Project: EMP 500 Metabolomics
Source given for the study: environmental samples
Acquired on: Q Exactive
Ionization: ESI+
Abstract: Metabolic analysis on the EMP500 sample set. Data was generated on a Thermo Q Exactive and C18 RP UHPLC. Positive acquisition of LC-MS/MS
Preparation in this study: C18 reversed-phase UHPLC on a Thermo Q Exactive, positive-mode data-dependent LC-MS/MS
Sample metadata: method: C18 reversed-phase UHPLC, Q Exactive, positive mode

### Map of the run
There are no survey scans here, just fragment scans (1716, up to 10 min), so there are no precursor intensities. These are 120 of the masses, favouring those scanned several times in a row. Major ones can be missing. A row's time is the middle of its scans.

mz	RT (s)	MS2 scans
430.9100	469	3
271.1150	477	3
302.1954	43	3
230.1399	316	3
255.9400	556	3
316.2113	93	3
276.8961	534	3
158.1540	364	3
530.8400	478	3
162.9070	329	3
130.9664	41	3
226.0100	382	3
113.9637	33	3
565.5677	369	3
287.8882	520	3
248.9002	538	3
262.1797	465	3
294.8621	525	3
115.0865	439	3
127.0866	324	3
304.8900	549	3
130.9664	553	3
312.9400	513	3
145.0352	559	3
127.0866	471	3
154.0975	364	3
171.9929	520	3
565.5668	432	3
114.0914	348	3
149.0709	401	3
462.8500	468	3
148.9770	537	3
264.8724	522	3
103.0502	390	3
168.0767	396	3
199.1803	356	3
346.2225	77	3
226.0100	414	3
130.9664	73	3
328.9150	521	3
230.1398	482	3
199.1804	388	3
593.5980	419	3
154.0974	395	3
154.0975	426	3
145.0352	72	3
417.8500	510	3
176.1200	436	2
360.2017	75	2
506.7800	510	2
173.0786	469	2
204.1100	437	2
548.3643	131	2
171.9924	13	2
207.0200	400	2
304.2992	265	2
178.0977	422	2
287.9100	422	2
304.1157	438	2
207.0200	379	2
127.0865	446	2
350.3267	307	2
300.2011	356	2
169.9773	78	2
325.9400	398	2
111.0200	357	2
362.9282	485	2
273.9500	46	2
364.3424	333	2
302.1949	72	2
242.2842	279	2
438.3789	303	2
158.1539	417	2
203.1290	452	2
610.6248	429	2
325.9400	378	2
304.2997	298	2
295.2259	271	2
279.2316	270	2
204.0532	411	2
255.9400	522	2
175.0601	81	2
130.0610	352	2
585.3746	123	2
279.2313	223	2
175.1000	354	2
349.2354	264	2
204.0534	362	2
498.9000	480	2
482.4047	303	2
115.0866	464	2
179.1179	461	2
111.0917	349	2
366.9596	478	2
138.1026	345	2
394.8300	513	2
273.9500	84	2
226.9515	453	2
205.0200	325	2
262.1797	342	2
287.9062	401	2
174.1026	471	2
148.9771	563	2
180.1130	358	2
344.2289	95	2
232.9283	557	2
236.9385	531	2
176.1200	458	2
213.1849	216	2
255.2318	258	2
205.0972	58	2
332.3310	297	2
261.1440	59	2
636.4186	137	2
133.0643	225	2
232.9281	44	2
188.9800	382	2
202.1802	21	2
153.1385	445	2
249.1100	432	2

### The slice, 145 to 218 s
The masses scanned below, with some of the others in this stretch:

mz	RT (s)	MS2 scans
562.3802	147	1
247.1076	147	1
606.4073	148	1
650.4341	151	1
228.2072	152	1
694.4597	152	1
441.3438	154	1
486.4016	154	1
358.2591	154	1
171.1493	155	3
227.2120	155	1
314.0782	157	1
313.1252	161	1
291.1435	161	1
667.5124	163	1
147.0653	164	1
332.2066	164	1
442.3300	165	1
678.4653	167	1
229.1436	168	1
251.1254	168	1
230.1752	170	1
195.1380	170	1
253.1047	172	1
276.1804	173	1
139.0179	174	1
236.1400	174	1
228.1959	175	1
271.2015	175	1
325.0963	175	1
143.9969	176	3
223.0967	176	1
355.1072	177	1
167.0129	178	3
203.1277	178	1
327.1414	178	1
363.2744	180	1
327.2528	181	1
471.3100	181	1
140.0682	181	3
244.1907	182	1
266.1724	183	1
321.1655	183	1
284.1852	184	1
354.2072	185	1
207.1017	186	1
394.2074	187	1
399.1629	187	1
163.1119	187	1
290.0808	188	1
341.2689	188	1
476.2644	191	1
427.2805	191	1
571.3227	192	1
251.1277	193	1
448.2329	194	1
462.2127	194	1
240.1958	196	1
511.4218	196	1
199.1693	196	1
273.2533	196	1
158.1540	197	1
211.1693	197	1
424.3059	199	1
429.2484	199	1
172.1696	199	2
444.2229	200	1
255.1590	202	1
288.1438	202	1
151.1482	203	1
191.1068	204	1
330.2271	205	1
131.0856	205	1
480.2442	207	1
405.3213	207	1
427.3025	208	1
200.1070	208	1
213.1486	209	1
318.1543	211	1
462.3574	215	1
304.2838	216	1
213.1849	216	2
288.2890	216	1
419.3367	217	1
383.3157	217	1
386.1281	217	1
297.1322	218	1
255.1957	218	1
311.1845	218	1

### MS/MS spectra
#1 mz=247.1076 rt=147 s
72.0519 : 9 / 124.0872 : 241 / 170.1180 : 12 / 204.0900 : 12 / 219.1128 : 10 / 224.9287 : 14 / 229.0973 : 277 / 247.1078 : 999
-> Likely formula C13H14N2O3 ([M+H]+, ion C13H15N2O3+). Estimated probability 0.90.
Peak assignments: 229.0973: C13H13N2O2+ (loss of H2O); 247.1078: precursor
Ranked candidates for C13H14N2O3 [M+H]+: Caerulomycin G, COc1cc(CO)nc(-c2ccccn2)c1OC, p=0.22; none of these, p=0.78

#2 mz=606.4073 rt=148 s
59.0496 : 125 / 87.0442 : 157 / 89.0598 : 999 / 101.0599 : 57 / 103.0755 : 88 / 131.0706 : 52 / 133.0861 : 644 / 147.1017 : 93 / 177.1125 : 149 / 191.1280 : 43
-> Likely formula C27H56O13 ([M+NH4]+, ion C27H60NO13+). Estimated probability 0.99.
Peak assignments: 59.0496: C3H7O+; 87.0442: C4H7O2+; 89.0598: C4H9O2+; 101.0599: C5H9O2+; 103.0755: C5H11O2+; 131.0706: C6H11O3+; 133.0861: C6H13O3+; 147.1017: C7H15O3+; 177.1125: C8H17O4+; 191.1280: C9H19O4+

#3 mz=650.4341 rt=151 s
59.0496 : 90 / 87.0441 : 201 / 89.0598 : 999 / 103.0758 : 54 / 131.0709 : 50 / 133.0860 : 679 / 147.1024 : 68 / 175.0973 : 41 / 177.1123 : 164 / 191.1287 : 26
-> Likely formula C29H60O14 ([M+NH4]+, ion C29H64NO14+). Estimated probability 0.92. Likely class: Organooxygen compounds.
Peak assignments: 59.0496: C3H7O+; 87.0441: C4H7O2+; 89.0598: C4H9O2+; 103.0758: C5H11O2+; 131.0709: C6H11O3+; 133.0860: C6H13O3+; 147.1024: C7H15O3+; 175.0973: C8H15O4+; 177.1123: C8H17O4+

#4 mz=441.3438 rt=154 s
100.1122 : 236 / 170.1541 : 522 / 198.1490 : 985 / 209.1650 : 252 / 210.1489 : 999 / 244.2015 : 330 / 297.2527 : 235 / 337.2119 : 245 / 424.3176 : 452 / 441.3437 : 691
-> Likely formula C23H44N4O4 ([M+H]+, ion C23H45N4O4+). Estimated probability 0.98.
Peak assignments: 100.1122: C6H14N+; 170.1541: C10H20NO+; 198.1490: C11H20NO2+; 209.1650: C12H21N2O+; 210.1489: C12H20NO2+; 244.2015: C12H26N3O2+; 297.2527: C17H33N2O2+; 424.3176: C23H42N3O4+ (loss of NH3); 441.3437: precursor

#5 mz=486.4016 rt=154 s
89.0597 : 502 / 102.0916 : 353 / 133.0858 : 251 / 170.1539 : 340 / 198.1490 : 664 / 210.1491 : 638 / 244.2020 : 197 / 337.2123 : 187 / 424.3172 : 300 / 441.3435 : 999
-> Ion formula probably C25H52N5O4+. Estimated probability 0.64.
Peak assignments: 102.0916: C5H12NO+; 170.1539: C10H20NO+; 198.1490: C11H20NO2+; 210.1491: C12H20NO2+; 244.2020: C12H26N3O2+; 441.3435: C23H45N4O4+ (loss of C2H7N)

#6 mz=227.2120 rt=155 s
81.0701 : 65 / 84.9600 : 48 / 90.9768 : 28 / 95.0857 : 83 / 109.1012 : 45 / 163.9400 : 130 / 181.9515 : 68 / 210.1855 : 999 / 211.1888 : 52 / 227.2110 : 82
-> Ion formula C13H27N2O+; adduct and structure open. Estimated probability 0.95.
Peak assignments: 81.0701: C6H9+; 95.0857: C7H11+; 109.1012: C8H13+; 210.1855: C13H24NO+ (loss of NH3); 227.2110: precursor

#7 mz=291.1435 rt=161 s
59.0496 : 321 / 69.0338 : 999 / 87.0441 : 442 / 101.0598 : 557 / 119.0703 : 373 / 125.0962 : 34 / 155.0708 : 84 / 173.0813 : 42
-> Tentatively COC(=O)CC(C)OC(=O)CC(C)OC(=O)CC(C)O (C13H22O7, [M+H]+). Estimated probability 0.54. Likely class: Carboxylic acids and derivatives.
Peak assignments: 59.0496: C3H7O+; 69.0338: C4H5O+; 87.0441: C4H7O2+; 101.0598: C5H9O2+; 119.0703: C5H11O3+; 155.0708: C8H11O3+; 173.0813: C8H13O4+
Ranked candidates for C13H22O7 [M+H]+: COC(=O)CC(C)OC(=O)CC(C)OC(=O)CC(C)O, p=0.54; 3-[3-(4-hydroxybutanoyloxy)pentanoyloxy]butanoic acid, CCC(CC(=O)OC(C)CC(=O)O)OC(=O)CCCO, p=0.04; none of these, p=0.42

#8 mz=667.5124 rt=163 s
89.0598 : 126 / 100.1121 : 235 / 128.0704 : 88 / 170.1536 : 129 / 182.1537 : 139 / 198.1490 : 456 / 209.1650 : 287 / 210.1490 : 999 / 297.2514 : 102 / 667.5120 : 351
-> Likely formula C35H66N6O6 ([M+H]+, ion C35H67N6O6+). Estimated probability 0.90.
Peak assignments: 100.1121: C6H14N+; 128.0704: C6H10NO2+; 170.1536: C10H20NO+; 182.1537: C11H20NO+; 198.1490: C11H20NO2+; 209.1650: C12H21N2O+; 210.1490: C12H20NO2+; 667.5120: precursor

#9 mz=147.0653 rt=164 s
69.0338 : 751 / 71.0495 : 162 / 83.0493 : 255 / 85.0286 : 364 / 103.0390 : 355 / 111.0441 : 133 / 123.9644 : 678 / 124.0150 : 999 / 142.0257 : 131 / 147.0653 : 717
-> Ion formula C6H11O4+; adduct and structure open. Estimated probability 1.00.
Peak assignments: 69.0338: C4H5O+ (loss of C2H6O3); 71.0495: C4H7O+ (loss of C2H4O3); 83.0493: C5H7O+ (loss of CH2O2 + H2O); 85.0286: C4H5O2+ (loss of C2H6O2); 103.0390: C4H7O3+ (loss of C2H4O); 111.0441: C6H7O2+ (loss of 2 H2O); 147.0653: precursor
Ranked candidates: Isosorbide, OC1COC2C(O)COC12 as [M+H]+, p=0.21; 1,5-anhydro-glucitol, OCC1OCC(O)C(O)C1O as [M+H-H2O]+, p=0.08; Arabino-2-deoxyhexose, OCC1OC(O)CC(O)C1O as [M+H-H2O]+, p=0.07; 2-[(1R)-1,2-dihydroxyethyl]oxolane-3,4-diol, OCC(O)C1OCC(O)C1O as [M+H-H2O]+, p=0.05; 5-[(1R)-1,2-dihydroxyethyl]oxolane-2,4-diol, OCC(O)C1OC(O)CC1O as [M+H-H2O]+, p=0.03; none of these, p=0.56

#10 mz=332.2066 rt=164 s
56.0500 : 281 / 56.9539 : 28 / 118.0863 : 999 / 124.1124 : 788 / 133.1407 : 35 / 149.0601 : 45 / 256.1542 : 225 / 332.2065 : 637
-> Likely formula C16H29NO6 ([M+H]+, ion C16H30NO6+). Estimated probability 0.83.
Peak assignments: 56.0500: C3H6N+; 118.0863: C5H12NO2+; 124.1124: C8H14N+; 149.0601: C9H9O2+; 256.1542: C13H22NO4+ (loss of C3H8O2); 332.2065: precursor

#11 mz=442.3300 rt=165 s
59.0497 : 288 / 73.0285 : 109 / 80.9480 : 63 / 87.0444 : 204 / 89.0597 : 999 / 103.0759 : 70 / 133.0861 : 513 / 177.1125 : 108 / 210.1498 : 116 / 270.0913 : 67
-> By mass alone: 103.0759 C5H11O2+, 89.0597 C4H9O2+, 87.0444 C4H7O2+, 73.0285 C3H5O2+, 59.0497 C3H7O+. Possible markers: 89.0597 (polyethylene glycol unit). Candidate ion formulas, none certain: C21H49NO6P+, score 0.36. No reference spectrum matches.

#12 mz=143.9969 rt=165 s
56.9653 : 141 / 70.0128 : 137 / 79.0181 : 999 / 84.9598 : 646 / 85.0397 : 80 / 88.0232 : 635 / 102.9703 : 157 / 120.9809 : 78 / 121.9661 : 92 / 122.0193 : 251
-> By mass alone: 79.0181 C5H3O+. No confident formula. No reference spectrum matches.

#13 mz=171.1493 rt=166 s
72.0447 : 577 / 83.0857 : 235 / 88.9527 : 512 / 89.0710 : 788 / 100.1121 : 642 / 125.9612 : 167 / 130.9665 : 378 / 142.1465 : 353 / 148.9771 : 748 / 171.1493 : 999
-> Likely formula C9H18N2O ([M+H]+, ion C9H19N2O+). Estimated probability 0.90.
Peak assignments: 72.0447: C3H6NO+ (loss of C6H13N); 83.0857: C6H11+ (loss of C3H8N2O); 89.0710: C3H9N2O+ (loss of C6H10); 100.1121: C6H14N+ (loss of C3H5NO); 171.1493: precursor
Ranked candidates for C9H18N2O [M+H]+: 3-Cyclohexyl-1,1-dimethylurea, CN(C)C(=O)NC1CCCCC1, p=0.32; 1-Cyclohexyl-3-ethylurea, CCNC(=O)NC1CCCCC1, p=0.04; none of these, p=0.64

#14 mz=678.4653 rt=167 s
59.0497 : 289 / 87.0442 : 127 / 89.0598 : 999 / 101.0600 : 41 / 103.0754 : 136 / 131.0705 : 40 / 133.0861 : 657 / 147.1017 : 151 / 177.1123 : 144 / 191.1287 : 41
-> Likely formula C31H64O14 ([M+NH4]+, ion C31H68NO14+). Estimated probability 0.94. Likely class: Organooxygen compounds.
Peak assignments: 59.0497: C3H7O+; 87.0442: C4H7O2+; 89.0598: C4H9O2+; 101.0600: C5H9O2+; 103.0754: C5H11O2+; 131.0705: C6H11O3+; 133.0861: C6H13O3+; 147.1017: C7H15O3+; 177.1123: C8H17O4+; 191.1287: C9H19O4+

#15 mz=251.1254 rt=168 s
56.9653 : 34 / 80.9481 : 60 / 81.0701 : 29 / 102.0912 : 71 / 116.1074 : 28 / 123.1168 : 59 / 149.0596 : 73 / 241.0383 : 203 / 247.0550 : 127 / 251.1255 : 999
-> Ion formula probably C12H20NaO4+. This scan alone may not settle the call.

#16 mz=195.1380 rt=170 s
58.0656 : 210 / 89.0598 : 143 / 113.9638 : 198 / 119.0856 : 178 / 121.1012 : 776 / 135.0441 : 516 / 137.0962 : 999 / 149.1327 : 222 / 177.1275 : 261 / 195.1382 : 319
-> Likely formula C12H18O2 ([M+H]+, ion C12H19O2+). Estimated probability 0.76.
Peak assignments: 119.0856: C9H11+ (loss of C3H8O2); 121.1012: C9H13+ (loss of C3H6O2); 137.0962: C9H13O+ (loss of C3H6O); 149.1327: C11H17+ (loss of CH2O2); 177.1275: C12H17O+ (loss of H2O); 195.1382: precursor

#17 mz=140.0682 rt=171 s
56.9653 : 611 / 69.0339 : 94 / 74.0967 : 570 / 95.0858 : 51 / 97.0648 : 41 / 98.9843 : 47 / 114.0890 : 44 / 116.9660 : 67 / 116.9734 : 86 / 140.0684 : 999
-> No confident formula. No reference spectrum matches.

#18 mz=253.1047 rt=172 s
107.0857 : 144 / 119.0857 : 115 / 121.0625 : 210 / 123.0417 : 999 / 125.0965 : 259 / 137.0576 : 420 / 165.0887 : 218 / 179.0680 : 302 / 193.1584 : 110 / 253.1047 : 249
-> Likely formula C11H18O5 ([M+Na]+, ion C11H18NaO5+). Estimated probability 0.81.
Peak assignments: 107.0857: C8H11+; 119.0857: C9H11+; 121.0625: C6H10NaO+; 123.0417: C5H8NaO2+; 125.0965: C8H13O+; 137.0576: C6H10NaO2+; 165.0887: C8H14NaO2+ (loss of C3H4O3); 179.0680: C8H12NaO3+ (loss of C3H6O2); 253.1047: precursor

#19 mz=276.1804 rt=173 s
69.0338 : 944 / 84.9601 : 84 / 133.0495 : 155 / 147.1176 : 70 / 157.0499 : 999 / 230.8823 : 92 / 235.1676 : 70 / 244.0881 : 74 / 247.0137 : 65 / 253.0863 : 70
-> Likely formula C13H22O5 ([M+NH4]+, ion C13H26NO5+). This scan alone may not settle the call. Estimated probability 0.88.
Peak assignments: 69.0338: C4H5O+; 133.0495: C5H9O4+; 147.1176: C11H15+

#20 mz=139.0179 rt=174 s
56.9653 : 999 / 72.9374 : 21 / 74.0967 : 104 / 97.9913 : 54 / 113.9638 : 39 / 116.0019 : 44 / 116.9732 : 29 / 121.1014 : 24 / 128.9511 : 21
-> Likely inorganic or metal-containing ion. Estimated probability 0.80.

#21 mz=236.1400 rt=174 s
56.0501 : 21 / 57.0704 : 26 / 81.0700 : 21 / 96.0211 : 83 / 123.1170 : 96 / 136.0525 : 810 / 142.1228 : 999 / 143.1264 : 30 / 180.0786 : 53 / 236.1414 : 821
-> Ion formula probably C11H23ClNO2+. This scan alone may not settle the call. Estimated probability 0.68.
Peak assignments: 96.0211: C2H7ClNO+; 123.1170: C9H15+; 136.0525: C5H11ClNO+; 142.1228: C8H16NO+ (loss of C3H7ClO); 180.0786: C7H15ClNO2+ (loss of C4H8); 236.1414: precursor
Ranked candidates for C11H22ClNO2 [M+H]+: CC1(C)CC(O)CC(C)(C)N1OCCCl (in silico), p=0.12; none of these, p=0.88

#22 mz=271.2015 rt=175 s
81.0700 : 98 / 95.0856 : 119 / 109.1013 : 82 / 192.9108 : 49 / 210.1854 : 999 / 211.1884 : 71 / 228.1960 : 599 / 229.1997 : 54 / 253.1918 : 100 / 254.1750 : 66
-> Likely formula C14H26N2O3 ([M+H]+, ion C14H27N2O3+). Estimated probability 0.83.
Peak assignments: 81.0700: C6H9+; 95.0856: C7H11+; 109.1013: C8H13+; 210.1854: C13H24NO+ (loss of CH3NO2); 228.1960: C13H26NO2+ (loss of HNCO); 253.1918: C14H25N2O2+ (loss of H2O); 254.1750: C14H24NO3+ (loss of NH3)

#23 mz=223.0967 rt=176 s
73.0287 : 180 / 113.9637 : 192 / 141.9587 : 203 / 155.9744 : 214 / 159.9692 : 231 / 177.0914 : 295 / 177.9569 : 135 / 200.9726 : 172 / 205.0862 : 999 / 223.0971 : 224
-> Ion formula C12H15O4+; adduct and structure open. Estimated probability 1.00.
Peak assignments: 73.0287: C3H5O2+; 177.0914: C11H13O2+ (loss of CH2O2); 205.0862: C12H13O3+ (loss of H2O); 223.0971: precursor
Ranked candidates for C12H14O4 [M+H]+: dimecrotic acid, COc1ccc(C(C)=CC(=O)O)c(OC)c1, p=0.07; 7,8-dihydroxy-3,5,7-trimethyl-8H-isochromen-6-one, CC1=CC2=C(C)C(=O)C(C)(O)C(O)C2=CO1, p=0.04; COc1cc2c(c(OC)c1)C(=O)OC(C)C2, p=0.03; none of these, p=0.86

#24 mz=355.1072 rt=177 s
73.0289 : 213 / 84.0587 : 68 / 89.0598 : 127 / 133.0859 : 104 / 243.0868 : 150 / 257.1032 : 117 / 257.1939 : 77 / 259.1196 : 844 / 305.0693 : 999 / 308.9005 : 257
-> Ion formula probably C14H19N4O5S+. Estimated probability 0.69.
Peak assignments: 73.0289: C3H5O2+; 89.0598: C4H9O2+; 133.0859: C6H13O3+; 243.0868: C12H11N4O2+; 257.1032: C13H13N4O2+; 259.1196: C13H15N4O2+ (loss of CH4O3S); 305.0693: C13H13N4O3S+

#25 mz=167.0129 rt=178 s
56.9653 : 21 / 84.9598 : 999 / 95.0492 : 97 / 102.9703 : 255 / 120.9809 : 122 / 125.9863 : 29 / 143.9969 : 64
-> Likely inorganic or metal-containing ion. Estimated probability 0.80.

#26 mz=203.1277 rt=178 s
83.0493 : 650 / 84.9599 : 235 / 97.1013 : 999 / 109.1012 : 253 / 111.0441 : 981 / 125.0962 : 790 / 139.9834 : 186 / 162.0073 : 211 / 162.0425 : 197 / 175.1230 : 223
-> Ion formula probably C10H19O4+. Estimated probability 0.80.
Peak assignments: 83.0493: C5H7O+; 97.1013: C7H13+; 109.1012: C8H13+ (loss of C2H6O4); 111.0441: C6H7O2+; 125.0962: C8H13O+ (loss of C2H6O3)
Ranked candidates for C10H18O4 [M+H]+: 2-ethyl-4-methoxycarbonylhexanoic acid, CCC(CC(CC)C(=O)OC)C(=O)O, p=0.04; 4-acetyloxyoctanoic acid, CCCCC(CCC(=O)O)OC(C)=O, p=0.03; CC(=O)OC(CC(C)C(=O)O)C(C)C (in silico), p=0.03; none of these, p=0.90

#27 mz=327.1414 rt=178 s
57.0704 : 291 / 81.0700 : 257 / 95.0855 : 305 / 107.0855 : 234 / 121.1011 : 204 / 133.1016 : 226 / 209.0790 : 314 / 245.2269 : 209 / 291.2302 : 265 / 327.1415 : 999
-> Likely formula C14H24O7 ([M+Na]+, ion C14H24NaO7+). This scan alone may not settle the call. Estimated probability 0.92.
Peak assignments: 57.0704: C4H9+; 81.0700: C6H9+; 95.0855: C7H11+; 107.0855: C8H11+; 121.1011: C9H13+; 133.1016: C10H13+; 209.0790: C9H14NaO4+; 327.1415: precursor

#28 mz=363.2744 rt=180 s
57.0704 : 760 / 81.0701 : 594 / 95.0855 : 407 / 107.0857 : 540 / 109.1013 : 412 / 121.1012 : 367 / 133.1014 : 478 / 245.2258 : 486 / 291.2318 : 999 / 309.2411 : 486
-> By mass alone: 133.1014 C10H13+, 121.1012 C9H13+, 109.1013 C8H13+, 107.0857 C8H11+, 95.0855 C7H11+, 81.0701 C6H9+, 57.0704 C4H9+. No confident formula. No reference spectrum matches.

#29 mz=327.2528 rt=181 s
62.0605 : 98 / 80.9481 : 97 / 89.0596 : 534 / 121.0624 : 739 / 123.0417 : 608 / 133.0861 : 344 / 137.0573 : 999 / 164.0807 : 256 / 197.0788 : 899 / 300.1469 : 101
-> Ion formula C19H35O4+; adduct and structure open. This scan alone may not settle the call. Some main peaks are unassigned, so the spectrum may be mixed.

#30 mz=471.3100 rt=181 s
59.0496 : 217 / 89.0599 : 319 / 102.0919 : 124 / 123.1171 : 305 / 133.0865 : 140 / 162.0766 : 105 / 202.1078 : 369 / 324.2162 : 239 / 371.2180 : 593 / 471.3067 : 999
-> Ion formula probably C24H43N2O7+. Estimated probability 0.53.
Peak assignments: 59.0496: C3H7O+; 102.0919: C5H12NO+; 123.1171: C9H15+; 162.0766: C6H12NO4+; 202.1078: C9H16NO4+; 324.2162: C18H30NO4+; 371.2180: C18H31N2O6+; 471.3067: precursor

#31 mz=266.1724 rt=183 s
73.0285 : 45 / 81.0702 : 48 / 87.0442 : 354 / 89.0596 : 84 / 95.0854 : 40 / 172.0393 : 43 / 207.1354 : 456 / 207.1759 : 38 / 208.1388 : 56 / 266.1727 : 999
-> Ion formula C13H25NNaO3+; adduct and structure open. Another ion of the same compound would help confirm this. Estimated probability 0.97.
Peak assignments: 73.0285: C3H5O2+; 81.0702: C6H9+; 87.0442: C4H7O2+; 95.0854: C7H11+; 207.1354: C11H20NaO2+ (loss of C2H5NO); 266.1727: precursor

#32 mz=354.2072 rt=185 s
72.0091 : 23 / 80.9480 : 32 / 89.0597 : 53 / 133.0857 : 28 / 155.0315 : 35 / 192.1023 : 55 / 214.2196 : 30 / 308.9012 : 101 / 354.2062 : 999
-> By mass alone: 89.0597 C4H9O2+, 72.0091 C2H2NO2+. Possible markers: 89.0597 (polyethylene glycol unit). No confident formula. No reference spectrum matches.

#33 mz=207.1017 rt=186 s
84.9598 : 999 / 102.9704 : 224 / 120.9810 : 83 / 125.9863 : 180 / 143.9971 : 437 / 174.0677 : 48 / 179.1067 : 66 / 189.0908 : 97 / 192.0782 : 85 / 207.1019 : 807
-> Ion formula probably C12H15O3+. Another ion of the same compound would help confirm this. Some main peaks are unassigned, so the spectrum may be mixed.

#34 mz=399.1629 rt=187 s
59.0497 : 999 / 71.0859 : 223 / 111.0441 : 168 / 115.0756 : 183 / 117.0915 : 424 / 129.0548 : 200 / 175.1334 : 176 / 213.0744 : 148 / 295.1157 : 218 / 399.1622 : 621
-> Likely formula C17H28O9 ([M+Na]+, ion C17H28NaO9+). Estimated probability 0.96. Likely class: Carboxylic acids and derivatives.
Peak assignments: 59.0497: C3H7O+; 71.0859: C5H11+; 111.0441: C6H7O2+; 115.0756: C6H11O2+; 117.0915: C6H13O2+; 129.0548: C6H9O3+; 175.1334: C9H19O3+; 213.0744: C8H14NaO5+; 295.1157: C13H20NaO6+; 399.1622: precursor
Ranked candidates for C17H28O9 [M+Na]+: COC(=O)CC(C)OC(=O)CC(C)OC(=O)CC(C)OC(=O)CC(C)O (in silico), p=0.16; COC(C)CC(=O)OC(C)CC(=O)OC(C)CC(=O)OC(C)CC(=O)O (in silico), p=0.03; none of these, p=0.81

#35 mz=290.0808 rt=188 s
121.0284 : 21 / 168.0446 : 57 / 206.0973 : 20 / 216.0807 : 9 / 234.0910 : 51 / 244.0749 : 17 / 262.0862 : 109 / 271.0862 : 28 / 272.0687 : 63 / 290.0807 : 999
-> Likely formula C18H11NO3 ([M+H]+, ion C18H12NO3+). Estimated probability 0.94.
Peak assignments: 121.0284: C7H5O2+; 168.0446: C11H6NO+; 206.0973: C15H12N+ (loss of C3O3); 216.0807: C16H10N+ (loss of C2H2O3); 234.0910: C16H12NO+ (loss of C2O2); 244.0749: C17H10NO+ (loss of CH2O2); 262.0862: C17H12NO2+ (loss of CO); 290.0807: precursor

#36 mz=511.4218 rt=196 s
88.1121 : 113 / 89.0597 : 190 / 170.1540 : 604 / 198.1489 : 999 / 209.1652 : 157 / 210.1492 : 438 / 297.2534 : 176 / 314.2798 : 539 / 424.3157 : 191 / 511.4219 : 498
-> Likely formula C28H54N4O4 ([M+H]+, ion C28H55N4O4+). Estimated probability 0.96.
Peak assignments: 88.1121: C5H14N+; 170.1540: C10H20NO+; 198.1489: C11H20NO2+; 209.1652: C12H21N2O+; 210.1492: C12H20NO2+; 297.2534: C17H33N2O2+; 314.2798: C17H36N3O2+; 424.3157: C23H42N3O4+ (loss of C5H13N); 511.4219: precursor
Ranked candidates for C28H54N4O4 [M+H]+: CCCCCNC(=O)CCCCC(=O)NCCCCCCNC(=O)CCCCC(=O)NCCCCC (in silico), p=0.17; none of these, p=0.83

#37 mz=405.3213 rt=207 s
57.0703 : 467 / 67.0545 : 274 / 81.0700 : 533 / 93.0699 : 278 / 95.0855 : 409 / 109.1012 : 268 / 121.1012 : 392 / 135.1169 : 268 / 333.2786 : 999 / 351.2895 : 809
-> Likely formula C22H44O6 ([M+H]+, ion C22H45O6+). Estimated probability 0.98. Likely class: Fatty Acyls.
Peak assignments: 57.0703: C4H9+; 67.0545: C5H7+; 81.0700: C6H9+; 93.0699: C7H9+; 95.0855: C7H11+; 109.1012: C8H13+; 121.1012: C9H13+; 135.1169: C10H15+; 333.2786: C22H37O2+; 351.2895: C22H39O3+ (loss of 3 H2O)
Ranked candidates for C22H44O6 [M+H]+: CCCCCCCC(O)C(O)CCC(O)C(O)CCCCCCCCC(=O)O (in silico), p=0.07; 3,5,10,14,15-pentahydroxy-12,16-dimethylicosan-2-one, CCCCC(C)C(O)C(O)CC(C)CC(O)CCCCC(O)CC(O)C(C)=O, p=0.07; 9,10,12,13-tetrahydroxydocosanoic acid, CCCCCCCCCC(O)C(O)CC(O)C(O)CCCCCCCC(=O)O, p=0.07; none of these, p=0.79

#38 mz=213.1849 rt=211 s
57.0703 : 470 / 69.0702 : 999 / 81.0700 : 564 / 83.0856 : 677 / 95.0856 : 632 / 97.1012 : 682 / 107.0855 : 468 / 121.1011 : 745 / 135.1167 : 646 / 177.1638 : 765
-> Ion formula C13H25O2+; adduct and structure open. Estimated probability 1.00.
Peak assignments: 57.0703: C4H9+; 69.0702: C5H9+; 81.0700: C6H9+; 83.0856: C6H11+; 95.0856: C7H11+; 97.1012: C7H13+; 107.0855: C8H11+; 135.1167: C10H15+; 177.1638: C13H21+ (loss of 2 H2O)
Ranked candidates: 13-Hydroxytridecanoic acid, O=C(O)CCCCCCCCCCCCO as [M+H-H2O]+, p=0.04; delta-Tridecalactone, CCCCCCCCC1CCCC(=O)O1 as [M+H]+, p=0.04; 8-hydroxytridecanoic acid, CCCCCC(O)CCCCCCC(=O)O as [M+H-H2O]+, p=0.03; none of these, p=0.89

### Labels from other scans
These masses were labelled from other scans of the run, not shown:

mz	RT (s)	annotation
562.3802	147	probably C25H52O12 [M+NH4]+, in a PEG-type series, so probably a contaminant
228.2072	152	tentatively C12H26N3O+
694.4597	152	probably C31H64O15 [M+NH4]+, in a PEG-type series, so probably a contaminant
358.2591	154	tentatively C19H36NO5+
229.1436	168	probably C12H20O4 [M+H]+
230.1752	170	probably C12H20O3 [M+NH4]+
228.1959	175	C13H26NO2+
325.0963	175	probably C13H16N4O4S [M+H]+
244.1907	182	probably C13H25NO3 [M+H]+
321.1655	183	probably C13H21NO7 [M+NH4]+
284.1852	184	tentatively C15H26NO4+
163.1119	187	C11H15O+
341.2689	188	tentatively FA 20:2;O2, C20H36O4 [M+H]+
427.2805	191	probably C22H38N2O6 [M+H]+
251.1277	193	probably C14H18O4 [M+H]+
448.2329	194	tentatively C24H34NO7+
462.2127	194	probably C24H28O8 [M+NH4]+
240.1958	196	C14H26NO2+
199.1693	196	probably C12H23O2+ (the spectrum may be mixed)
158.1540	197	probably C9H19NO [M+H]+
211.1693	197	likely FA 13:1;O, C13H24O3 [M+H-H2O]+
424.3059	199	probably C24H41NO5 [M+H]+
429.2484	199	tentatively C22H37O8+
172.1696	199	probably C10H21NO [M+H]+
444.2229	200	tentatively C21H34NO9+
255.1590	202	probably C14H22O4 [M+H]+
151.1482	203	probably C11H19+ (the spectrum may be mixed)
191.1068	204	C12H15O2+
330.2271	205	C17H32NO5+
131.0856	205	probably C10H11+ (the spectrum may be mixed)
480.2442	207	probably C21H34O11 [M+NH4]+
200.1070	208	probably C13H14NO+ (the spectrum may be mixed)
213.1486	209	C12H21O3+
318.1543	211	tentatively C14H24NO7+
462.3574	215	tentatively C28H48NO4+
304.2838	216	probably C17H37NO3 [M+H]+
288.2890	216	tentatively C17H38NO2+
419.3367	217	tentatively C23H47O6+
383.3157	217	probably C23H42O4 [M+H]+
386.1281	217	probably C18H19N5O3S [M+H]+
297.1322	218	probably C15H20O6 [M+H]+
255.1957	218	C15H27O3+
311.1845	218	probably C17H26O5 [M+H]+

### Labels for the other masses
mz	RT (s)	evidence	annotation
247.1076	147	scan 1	probably C13H14N2O3 [M+H]+
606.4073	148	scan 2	probably C27H56O13 [M+NH4]+, in a PEG-type series, so probably a contaminant
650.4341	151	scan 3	probably C29H60O14 [M+NH4]+, in a PEG-type series, so probably a contaminant
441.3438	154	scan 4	probably C23H44N4O4 [M+H]+
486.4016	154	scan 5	tentatively C25H52N5O4+
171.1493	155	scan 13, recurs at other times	probably C9H18N2O [M+H]+ (perhaps background, or a peak's tail)
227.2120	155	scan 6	C13H27N2O+
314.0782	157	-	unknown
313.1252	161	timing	probably [M+Na]+ of the molecule that gives 291.1435 (tentatively COC(=O)CC(C)OC(=O)CC(C)OC(=O)CC(C)O)
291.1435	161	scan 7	tentatively COC(=O)CC(C)OC(=O)CC(C)OC(=O)CC(C)O, C13H22O7 [M+H]+
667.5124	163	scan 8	probably C35H66N6O6 [M+H]+
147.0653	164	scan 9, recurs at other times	C6H11O4+ (perhaps background, or a peak's tail)
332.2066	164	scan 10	probably C16H29NO6 [M+H]+
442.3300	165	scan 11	unknown
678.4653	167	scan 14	probably C31H64O14 [M+NH4]+
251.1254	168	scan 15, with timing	probably [M+Na]+ of the molecule that gives 229.1436 (C12H20O4)
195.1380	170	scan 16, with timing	probably [M+H-H2O]+ of the molecule that gives 230.1752 (C12H20O3)
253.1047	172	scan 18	probably C11H18O5 [M+Na]+
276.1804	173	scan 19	probably C13H22O5 [M+NH4]+
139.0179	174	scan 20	probably an inorganic or metal-containing ion
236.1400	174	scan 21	tentatively C11H23ClNO2+
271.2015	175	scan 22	probably C14H26N2O3 [M+H]+
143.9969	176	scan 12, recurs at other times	unknown (perhaps background, or a peak's tail)
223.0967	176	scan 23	C12H15O4+
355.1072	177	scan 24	tentatively C14H19N4O5S+
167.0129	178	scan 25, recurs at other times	probably an inorganic or metal-containing ion (perhaps background, or a peak's tail)
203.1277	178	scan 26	tentatively C10H19O4+
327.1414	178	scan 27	probably C14H24O7 [M+Na]+
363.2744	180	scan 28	unknown
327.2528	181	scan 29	probably C19H35O4+ (the spectrum may be mixed)
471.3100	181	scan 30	tentatively C24H43N2O7+
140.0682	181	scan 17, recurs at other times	unknown (perhaps background, or a peak's tail)
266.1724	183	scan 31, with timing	probably [M+Na]+ of the molecule that gives 244.1907 (C13H25NO3)
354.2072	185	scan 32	unknown
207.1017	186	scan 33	tentatively C12H15O3+ (the spectrum may be mixed)
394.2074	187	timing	probably [M+NH4]+ of the molecule that gives 399.1629 (C17H28O9)
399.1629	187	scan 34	probably C17H28O9 [M+Na]+
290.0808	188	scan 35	probably C18H11NO3 [M+H]+
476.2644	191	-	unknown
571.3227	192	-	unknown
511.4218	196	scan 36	probably C28H54N4O4 [M+H]+
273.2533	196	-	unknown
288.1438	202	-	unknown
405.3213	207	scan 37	probably C22H44O6 [M+H]+
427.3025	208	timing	probably [M+Na]+ of the molecule that gives 405.3213 (C22H44O6)
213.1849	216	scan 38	C13H25O2+

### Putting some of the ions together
- At 161 s, 2 masses probably come from one molecule, tentatively COC(=O)CC(C)OC(=O)CC(C)OC(=O)CC(C)O (C13H22O7): 291.1435 [M+H]+ and 313.1252 [M+Na]+.
- At 168 s, 2 masses probably come from one molecule, C12H20O4: 229.1436 [M+H]+ and 251.1254 [M+Na]+.
- At 170 s, 2 masses probably come from one molecule, C12H20O3: 230.1752 [M+NH4]+ and 195.1380 [M+H-H2O]+.
- At 182 s, 2 masses probably come from one molecule, C13H25NO3: 244.1907 [M+H]+ and 266.1724 [M+Na]+.
- At 187 s, 2 masses probably come from one molecule, C17H28O9: 399.1629 [M+Na]+ and 394.2074 [M+NH4]+.
- At 207 s, 2 masses probably come from one molecule, C22H44O6: 405.3213 [M+H]+ and 427.3025 [M+Na]+.